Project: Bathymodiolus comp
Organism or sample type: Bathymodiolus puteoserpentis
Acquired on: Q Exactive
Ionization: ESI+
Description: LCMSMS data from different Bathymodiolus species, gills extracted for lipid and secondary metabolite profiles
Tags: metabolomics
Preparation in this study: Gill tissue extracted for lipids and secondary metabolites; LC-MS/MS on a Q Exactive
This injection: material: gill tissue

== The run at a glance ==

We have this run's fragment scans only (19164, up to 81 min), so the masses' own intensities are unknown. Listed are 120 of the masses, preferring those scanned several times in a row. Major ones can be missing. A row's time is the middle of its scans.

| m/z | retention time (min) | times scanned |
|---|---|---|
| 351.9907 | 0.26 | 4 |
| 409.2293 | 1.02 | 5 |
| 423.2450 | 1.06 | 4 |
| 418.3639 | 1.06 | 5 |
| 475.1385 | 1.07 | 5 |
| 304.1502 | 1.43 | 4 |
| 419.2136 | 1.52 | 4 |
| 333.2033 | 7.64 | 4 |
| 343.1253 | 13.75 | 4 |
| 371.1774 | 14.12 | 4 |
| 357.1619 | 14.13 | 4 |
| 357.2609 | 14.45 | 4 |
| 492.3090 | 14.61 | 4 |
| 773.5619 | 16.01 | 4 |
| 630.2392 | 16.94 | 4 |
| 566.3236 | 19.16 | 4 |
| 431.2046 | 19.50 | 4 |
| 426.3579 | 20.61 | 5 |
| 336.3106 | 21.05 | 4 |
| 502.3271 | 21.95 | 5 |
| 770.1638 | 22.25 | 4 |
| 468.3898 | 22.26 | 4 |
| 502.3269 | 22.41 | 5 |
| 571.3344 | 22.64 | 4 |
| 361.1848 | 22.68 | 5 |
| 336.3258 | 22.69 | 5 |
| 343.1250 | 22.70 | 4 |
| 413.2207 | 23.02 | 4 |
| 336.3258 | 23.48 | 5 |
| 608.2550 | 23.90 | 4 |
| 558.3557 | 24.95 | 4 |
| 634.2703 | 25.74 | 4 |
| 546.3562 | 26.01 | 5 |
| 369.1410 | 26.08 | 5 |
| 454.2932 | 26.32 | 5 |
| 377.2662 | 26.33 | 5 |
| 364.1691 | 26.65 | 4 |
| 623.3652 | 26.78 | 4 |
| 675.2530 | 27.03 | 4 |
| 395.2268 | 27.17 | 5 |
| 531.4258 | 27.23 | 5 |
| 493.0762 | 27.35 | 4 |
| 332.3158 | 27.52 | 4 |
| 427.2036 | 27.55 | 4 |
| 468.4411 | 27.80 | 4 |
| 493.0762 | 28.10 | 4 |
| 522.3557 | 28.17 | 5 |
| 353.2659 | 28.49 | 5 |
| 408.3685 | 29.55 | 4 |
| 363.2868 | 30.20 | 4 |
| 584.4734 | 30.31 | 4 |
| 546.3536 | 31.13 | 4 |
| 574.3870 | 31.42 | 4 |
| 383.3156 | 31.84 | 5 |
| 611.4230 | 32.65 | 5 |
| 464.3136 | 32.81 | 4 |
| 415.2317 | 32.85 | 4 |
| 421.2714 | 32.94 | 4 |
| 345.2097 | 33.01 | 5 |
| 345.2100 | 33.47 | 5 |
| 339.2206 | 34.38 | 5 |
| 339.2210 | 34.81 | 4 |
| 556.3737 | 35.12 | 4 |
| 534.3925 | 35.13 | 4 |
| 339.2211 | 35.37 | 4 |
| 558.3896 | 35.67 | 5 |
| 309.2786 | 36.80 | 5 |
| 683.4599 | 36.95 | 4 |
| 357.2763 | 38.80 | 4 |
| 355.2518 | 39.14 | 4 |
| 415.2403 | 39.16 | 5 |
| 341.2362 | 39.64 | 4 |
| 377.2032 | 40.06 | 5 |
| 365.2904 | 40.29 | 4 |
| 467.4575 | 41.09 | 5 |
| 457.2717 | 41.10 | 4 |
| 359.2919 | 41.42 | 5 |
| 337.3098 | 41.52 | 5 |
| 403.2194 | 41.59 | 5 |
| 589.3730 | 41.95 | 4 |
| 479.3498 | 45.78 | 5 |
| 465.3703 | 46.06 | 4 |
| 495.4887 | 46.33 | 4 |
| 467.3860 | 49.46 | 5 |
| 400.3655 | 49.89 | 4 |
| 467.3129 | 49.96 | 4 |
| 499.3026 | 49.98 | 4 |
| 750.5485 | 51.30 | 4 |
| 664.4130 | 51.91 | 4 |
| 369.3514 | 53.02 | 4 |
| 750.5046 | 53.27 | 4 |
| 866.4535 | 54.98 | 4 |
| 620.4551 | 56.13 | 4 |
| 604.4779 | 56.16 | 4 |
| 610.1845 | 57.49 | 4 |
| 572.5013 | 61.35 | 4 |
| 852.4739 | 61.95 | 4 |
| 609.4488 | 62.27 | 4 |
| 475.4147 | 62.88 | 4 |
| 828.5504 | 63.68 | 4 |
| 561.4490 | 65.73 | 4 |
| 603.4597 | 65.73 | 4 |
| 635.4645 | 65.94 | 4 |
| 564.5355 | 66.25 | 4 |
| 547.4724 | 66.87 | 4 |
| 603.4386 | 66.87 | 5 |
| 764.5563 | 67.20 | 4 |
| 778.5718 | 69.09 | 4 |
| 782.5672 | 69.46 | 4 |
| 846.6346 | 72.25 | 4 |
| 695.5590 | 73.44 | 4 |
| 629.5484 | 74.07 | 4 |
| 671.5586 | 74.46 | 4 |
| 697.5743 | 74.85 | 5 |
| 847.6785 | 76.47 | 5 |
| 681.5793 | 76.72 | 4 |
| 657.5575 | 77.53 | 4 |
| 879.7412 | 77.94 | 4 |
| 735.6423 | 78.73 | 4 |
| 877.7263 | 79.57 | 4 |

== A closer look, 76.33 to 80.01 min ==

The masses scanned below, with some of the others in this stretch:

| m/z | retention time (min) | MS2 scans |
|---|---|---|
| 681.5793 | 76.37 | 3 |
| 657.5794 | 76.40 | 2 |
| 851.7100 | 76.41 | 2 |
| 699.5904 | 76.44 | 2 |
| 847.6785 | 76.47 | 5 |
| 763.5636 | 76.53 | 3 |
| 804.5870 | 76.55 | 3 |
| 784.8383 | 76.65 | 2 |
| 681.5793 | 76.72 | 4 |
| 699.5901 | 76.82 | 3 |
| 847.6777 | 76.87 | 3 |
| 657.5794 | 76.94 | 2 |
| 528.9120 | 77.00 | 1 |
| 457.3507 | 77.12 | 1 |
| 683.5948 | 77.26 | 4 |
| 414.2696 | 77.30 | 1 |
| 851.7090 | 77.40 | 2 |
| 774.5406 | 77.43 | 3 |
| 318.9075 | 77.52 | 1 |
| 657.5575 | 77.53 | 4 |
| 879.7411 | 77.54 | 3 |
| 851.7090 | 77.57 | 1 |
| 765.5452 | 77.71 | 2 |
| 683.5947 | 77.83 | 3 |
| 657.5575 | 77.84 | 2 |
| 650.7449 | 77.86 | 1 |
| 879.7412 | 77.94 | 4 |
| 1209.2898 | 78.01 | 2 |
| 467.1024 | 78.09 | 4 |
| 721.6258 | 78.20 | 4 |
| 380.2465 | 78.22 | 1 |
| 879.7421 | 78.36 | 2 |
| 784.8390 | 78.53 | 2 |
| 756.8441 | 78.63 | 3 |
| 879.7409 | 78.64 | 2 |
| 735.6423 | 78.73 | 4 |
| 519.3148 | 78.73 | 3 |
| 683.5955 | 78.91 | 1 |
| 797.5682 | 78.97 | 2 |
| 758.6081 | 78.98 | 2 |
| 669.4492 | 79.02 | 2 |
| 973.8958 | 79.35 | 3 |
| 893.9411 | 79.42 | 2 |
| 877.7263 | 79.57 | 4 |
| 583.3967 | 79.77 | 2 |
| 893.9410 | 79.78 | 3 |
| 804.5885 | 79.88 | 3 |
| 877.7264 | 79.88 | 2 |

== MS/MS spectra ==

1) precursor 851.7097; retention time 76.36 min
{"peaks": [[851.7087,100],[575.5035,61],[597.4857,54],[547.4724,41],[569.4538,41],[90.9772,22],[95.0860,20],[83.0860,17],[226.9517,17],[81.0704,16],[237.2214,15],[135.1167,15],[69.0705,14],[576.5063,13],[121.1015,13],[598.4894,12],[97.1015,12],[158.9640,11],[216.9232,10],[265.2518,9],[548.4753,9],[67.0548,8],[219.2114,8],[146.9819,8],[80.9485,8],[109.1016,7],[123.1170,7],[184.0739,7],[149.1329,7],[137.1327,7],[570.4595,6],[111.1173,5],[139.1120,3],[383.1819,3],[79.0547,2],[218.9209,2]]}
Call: Likely formula C53H96O6 ([M+Na]+, ion C53H96NaO6+). Estimated probability 0.92. Class: Glycerolipids.
Peaks:
- 67.0548 = C5H7+
- 69.0705 = C5H9+
- 81.0704 = C6H9+
- 83.0860 = C6H11+
- 95.0860 = C7H11+
- 97.1015 = C7H13+
- 109.1016 = C8H13+
- 111.1173 = C8H15+
- 121.1015 = C9H13+
- 123.1170 = C9H15+
- 135.1167 = C10H15+
- 137.1327 = C10H17+
- 139.1120 = C9H15O+
- 149.1329 = C11H17+
- 219.2114 = C16H27+
- 237.2214 = C16H29O+
- 265.2518 = C16H34NaO+
- 569.4538 = C35H62NaO4+
- 597.4857 = C37H66NaO4+
- 851.7087 = C53H96NaO6+ precursor

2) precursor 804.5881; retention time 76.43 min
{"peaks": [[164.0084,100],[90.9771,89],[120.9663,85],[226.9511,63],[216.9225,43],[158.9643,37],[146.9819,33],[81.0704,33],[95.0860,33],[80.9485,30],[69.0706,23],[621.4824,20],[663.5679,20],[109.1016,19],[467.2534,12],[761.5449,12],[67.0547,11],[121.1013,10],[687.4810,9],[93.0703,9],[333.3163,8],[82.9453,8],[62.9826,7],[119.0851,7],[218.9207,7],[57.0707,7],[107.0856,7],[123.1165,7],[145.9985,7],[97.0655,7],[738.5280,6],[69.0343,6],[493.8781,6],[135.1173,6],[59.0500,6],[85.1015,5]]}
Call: Best ion formula, uncertain: C45H84NNaO7P+.

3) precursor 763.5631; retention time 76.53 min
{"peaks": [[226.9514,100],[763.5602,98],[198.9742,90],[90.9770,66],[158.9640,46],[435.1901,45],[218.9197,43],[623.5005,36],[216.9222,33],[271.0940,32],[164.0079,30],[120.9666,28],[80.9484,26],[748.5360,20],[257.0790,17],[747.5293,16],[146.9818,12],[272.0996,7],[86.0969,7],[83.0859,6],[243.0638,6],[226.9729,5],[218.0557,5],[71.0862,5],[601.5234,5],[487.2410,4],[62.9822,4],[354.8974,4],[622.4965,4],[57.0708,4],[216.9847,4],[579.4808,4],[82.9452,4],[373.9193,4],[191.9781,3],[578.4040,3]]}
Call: Low-mass fragments fit 86.0969 C5H12N+, 83.0859 C6H11+. No formula scored well. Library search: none.

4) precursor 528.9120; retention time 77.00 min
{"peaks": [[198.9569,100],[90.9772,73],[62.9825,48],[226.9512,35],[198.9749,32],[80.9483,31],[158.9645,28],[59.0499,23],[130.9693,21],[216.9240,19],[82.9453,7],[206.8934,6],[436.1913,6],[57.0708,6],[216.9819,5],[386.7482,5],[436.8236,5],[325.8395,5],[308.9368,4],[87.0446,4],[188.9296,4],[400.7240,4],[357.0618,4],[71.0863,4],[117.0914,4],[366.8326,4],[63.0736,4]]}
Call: Reads as inorganic or metal-containing ion. Estimated probability 0.80.

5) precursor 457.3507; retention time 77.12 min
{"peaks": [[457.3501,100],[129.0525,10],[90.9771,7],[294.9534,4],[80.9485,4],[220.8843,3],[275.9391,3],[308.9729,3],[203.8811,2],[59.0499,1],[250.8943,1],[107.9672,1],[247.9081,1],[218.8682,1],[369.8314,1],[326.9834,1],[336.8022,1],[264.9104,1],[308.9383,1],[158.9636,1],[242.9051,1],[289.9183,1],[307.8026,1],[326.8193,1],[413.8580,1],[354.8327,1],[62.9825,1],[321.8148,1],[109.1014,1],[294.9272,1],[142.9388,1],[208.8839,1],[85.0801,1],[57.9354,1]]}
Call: Low-mass fragments fit 109.1014 C8H13+, 59.0499 C3H7O+. No formula scored well. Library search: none.

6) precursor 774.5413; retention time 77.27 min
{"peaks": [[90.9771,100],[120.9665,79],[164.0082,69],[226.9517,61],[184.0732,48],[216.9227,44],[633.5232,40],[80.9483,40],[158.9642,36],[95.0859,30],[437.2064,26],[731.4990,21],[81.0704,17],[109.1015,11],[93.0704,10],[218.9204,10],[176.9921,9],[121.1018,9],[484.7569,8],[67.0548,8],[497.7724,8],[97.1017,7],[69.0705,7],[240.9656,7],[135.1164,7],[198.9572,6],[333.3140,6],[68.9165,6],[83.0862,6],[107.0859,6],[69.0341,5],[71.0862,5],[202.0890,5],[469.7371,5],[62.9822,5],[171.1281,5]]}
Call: Best ion formula, uncertain: C43H78NNaO7P+. Some main peaks are unassigned, so the spectrum may be mixed.

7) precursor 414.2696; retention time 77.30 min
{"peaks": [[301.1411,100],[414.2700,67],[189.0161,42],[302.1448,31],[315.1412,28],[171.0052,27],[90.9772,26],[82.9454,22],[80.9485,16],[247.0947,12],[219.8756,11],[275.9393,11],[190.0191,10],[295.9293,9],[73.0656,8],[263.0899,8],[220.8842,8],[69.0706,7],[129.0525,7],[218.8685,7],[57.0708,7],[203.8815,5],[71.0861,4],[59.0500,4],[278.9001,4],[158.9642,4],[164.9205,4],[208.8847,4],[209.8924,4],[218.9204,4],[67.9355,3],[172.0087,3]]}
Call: [M+Na]+ of C24H38O4; a weak lead is Diisooctyl phthalate, CC(C)CCCCCOC(=O)c1ccccc1C(=O)OCCCCCC(C)C or something close to it. Estimated probability 0.52. Class: Benzene and substituted derivatives. What was isolated is the M+1 isotope of that ion.

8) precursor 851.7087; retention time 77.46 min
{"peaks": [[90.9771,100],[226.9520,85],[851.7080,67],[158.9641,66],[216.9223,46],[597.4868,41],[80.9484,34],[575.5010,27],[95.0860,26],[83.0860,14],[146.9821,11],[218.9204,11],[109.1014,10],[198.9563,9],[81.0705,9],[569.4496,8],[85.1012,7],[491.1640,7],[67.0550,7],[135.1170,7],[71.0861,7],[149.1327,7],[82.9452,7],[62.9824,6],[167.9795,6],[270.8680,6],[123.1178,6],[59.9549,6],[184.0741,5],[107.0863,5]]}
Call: Best ion formula, uncertain: C53H96NaO6+. Some main peaks are unassigned, so the spectrum may be mixed.

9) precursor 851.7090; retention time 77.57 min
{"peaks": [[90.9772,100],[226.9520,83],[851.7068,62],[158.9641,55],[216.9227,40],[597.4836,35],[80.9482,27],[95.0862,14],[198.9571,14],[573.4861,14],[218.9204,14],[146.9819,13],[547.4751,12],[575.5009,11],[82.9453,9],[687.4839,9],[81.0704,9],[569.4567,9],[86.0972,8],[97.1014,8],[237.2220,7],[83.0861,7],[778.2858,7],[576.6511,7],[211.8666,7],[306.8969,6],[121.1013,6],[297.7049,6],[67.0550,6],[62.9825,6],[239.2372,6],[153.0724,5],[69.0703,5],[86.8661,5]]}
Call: Low-mass fragments fit 121.1013 C9H13+, 97.1014 C7H13+, 95.0862 C7H11+, 86.0972 C5H12N+, 83.0861 C6H11+, 81.0704 C6H9+, 69.0703 C5H9+, 67.0550 C5H7+. No formula scored well. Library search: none.

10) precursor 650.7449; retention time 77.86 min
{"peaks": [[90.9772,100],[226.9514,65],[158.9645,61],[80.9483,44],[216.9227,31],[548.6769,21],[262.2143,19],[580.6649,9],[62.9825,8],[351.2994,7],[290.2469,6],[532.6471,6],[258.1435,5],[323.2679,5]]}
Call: Reads as inorganic or metal-containing ion. Estimated probability 0.80.

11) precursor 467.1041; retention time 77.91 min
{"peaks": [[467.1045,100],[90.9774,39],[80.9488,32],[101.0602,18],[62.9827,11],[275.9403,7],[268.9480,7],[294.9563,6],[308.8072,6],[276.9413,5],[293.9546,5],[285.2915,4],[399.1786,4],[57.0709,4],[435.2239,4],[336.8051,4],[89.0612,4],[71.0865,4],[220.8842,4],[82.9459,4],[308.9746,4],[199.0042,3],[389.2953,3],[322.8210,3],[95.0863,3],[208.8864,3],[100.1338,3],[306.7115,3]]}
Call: Reads as inorganic or metal-containing ion. Estimated probability 0.80.

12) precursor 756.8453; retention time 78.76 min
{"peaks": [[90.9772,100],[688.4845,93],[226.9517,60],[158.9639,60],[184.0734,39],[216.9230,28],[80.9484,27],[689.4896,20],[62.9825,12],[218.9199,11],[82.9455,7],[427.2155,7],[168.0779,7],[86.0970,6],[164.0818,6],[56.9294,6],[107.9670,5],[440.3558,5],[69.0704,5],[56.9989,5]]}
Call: Low-mass fragments fit 164.0818 C8H10N3O+, 86.0970 C5H12N+. No formula scored well. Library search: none.

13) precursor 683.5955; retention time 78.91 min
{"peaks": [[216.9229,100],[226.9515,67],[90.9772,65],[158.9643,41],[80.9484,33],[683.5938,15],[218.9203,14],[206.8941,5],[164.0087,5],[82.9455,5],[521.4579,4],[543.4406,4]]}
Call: Reads as inorganic or metal-containing ion. Estimated probability 0.80.

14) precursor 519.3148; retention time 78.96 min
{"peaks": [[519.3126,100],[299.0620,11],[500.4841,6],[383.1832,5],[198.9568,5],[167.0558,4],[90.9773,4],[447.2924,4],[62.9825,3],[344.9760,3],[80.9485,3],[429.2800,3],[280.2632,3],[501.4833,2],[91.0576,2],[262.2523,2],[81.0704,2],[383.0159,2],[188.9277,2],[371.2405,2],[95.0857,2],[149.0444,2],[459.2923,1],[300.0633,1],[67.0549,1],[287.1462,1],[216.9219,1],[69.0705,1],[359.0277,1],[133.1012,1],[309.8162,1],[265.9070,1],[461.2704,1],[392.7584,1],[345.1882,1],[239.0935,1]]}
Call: Low-mass fragments fit 133.1012 C10H13+, 95.0857 C7H11+, 81.0704 C6H9+, 69.0705 C5H9+, 67.0549 C5H7+. No formula scored well. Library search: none.

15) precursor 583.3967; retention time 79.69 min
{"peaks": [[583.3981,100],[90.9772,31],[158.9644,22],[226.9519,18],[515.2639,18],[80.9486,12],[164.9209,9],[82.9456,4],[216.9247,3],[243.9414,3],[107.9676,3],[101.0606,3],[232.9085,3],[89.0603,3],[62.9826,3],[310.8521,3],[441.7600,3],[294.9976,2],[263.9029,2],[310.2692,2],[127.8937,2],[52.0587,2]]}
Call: Low-mass fragments fit 101.0606 C5H9O2+, 89.0603 C4H9O2+. No formula scored well. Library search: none.

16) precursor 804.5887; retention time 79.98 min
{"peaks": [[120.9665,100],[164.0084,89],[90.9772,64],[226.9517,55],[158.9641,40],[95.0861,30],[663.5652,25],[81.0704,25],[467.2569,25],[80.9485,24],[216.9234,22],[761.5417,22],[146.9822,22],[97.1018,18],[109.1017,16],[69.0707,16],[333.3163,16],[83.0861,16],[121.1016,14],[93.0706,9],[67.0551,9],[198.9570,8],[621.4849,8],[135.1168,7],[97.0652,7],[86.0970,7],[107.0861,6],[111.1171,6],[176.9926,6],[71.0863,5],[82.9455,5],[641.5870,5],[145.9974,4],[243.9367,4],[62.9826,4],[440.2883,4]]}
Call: Best ion formula, uncertain: C45H84NNaO7P+.

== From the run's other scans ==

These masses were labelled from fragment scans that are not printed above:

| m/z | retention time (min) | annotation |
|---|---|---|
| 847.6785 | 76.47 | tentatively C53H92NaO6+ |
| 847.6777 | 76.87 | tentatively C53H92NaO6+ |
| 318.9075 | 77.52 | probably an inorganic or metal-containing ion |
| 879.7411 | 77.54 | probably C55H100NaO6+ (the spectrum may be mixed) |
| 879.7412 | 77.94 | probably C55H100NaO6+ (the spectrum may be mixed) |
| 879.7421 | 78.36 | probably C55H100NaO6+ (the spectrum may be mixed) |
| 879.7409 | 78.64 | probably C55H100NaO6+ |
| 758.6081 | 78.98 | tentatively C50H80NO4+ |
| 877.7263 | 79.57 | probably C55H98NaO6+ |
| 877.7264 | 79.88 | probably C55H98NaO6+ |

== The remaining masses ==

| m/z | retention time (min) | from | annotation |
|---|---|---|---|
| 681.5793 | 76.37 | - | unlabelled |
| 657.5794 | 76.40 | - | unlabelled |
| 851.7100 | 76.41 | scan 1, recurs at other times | probably C53H96O6 [M+Na]+ (perhaps background, or a peak's tail) |
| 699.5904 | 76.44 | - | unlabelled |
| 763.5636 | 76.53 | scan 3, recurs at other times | unlabelled (perhaps background, or a peak's tail) |
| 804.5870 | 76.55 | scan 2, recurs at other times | tentatively C45H84NNaO7P+ (perhaps background, or a peak's tail) |
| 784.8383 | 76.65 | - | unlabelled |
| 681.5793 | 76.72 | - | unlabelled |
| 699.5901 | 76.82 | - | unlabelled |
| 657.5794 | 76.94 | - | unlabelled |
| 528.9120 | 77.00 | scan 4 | probably an inorganic or metal-containing ion |
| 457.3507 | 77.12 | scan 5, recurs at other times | unlabelled (perhaps background, or a peak's tail) |
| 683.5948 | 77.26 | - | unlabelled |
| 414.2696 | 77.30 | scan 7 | perhaps an isotope peak of C24H38NaO4+ |
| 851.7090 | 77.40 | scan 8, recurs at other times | tentatively C53H96NaO6+ (the spectrum may be mixed) (perhaps background, or a peak's tail) |
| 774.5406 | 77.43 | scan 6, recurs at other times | tentatively C43H78NNaO7P+ (the spectrum may be mixed) (perhaps background, or a peak's tail) |
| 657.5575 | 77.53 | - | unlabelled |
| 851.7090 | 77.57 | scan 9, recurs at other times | unlabelled (perhaps background, or a peak's tail) |
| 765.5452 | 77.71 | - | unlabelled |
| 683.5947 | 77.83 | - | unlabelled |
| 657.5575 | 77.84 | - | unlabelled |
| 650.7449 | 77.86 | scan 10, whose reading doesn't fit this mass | unlabelled |
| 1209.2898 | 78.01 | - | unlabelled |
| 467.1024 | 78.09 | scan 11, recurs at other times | probably an inorganic or metal-containing ion (perhaps background, or a peak's tail) |
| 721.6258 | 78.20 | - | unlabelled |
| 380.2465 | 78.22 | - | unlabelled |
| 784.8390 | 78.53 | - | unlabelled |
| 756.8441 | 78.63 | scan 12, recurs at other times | unlabelled (perhaps background, or a peak's tail) |
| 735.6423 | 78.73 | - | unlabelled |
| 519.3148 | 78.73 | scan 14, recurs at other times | unlabelled (perhaps background, or a peak's tail) |
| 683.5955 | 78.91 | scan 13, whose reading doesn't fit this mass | unlabelled |
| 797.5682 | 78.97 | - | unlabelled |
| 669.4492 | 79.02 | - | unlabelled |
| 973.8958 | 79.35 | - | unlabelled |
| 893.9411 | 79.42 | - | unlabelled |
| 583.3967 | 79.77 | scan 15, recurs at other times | unlabelled (perhaps background, or a peak's tail) |
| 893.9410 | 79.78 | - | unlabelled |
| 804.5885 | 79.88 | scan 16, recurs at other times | tentatively C45H84NNaO7P+ (perhaps background, or a peak's tail) |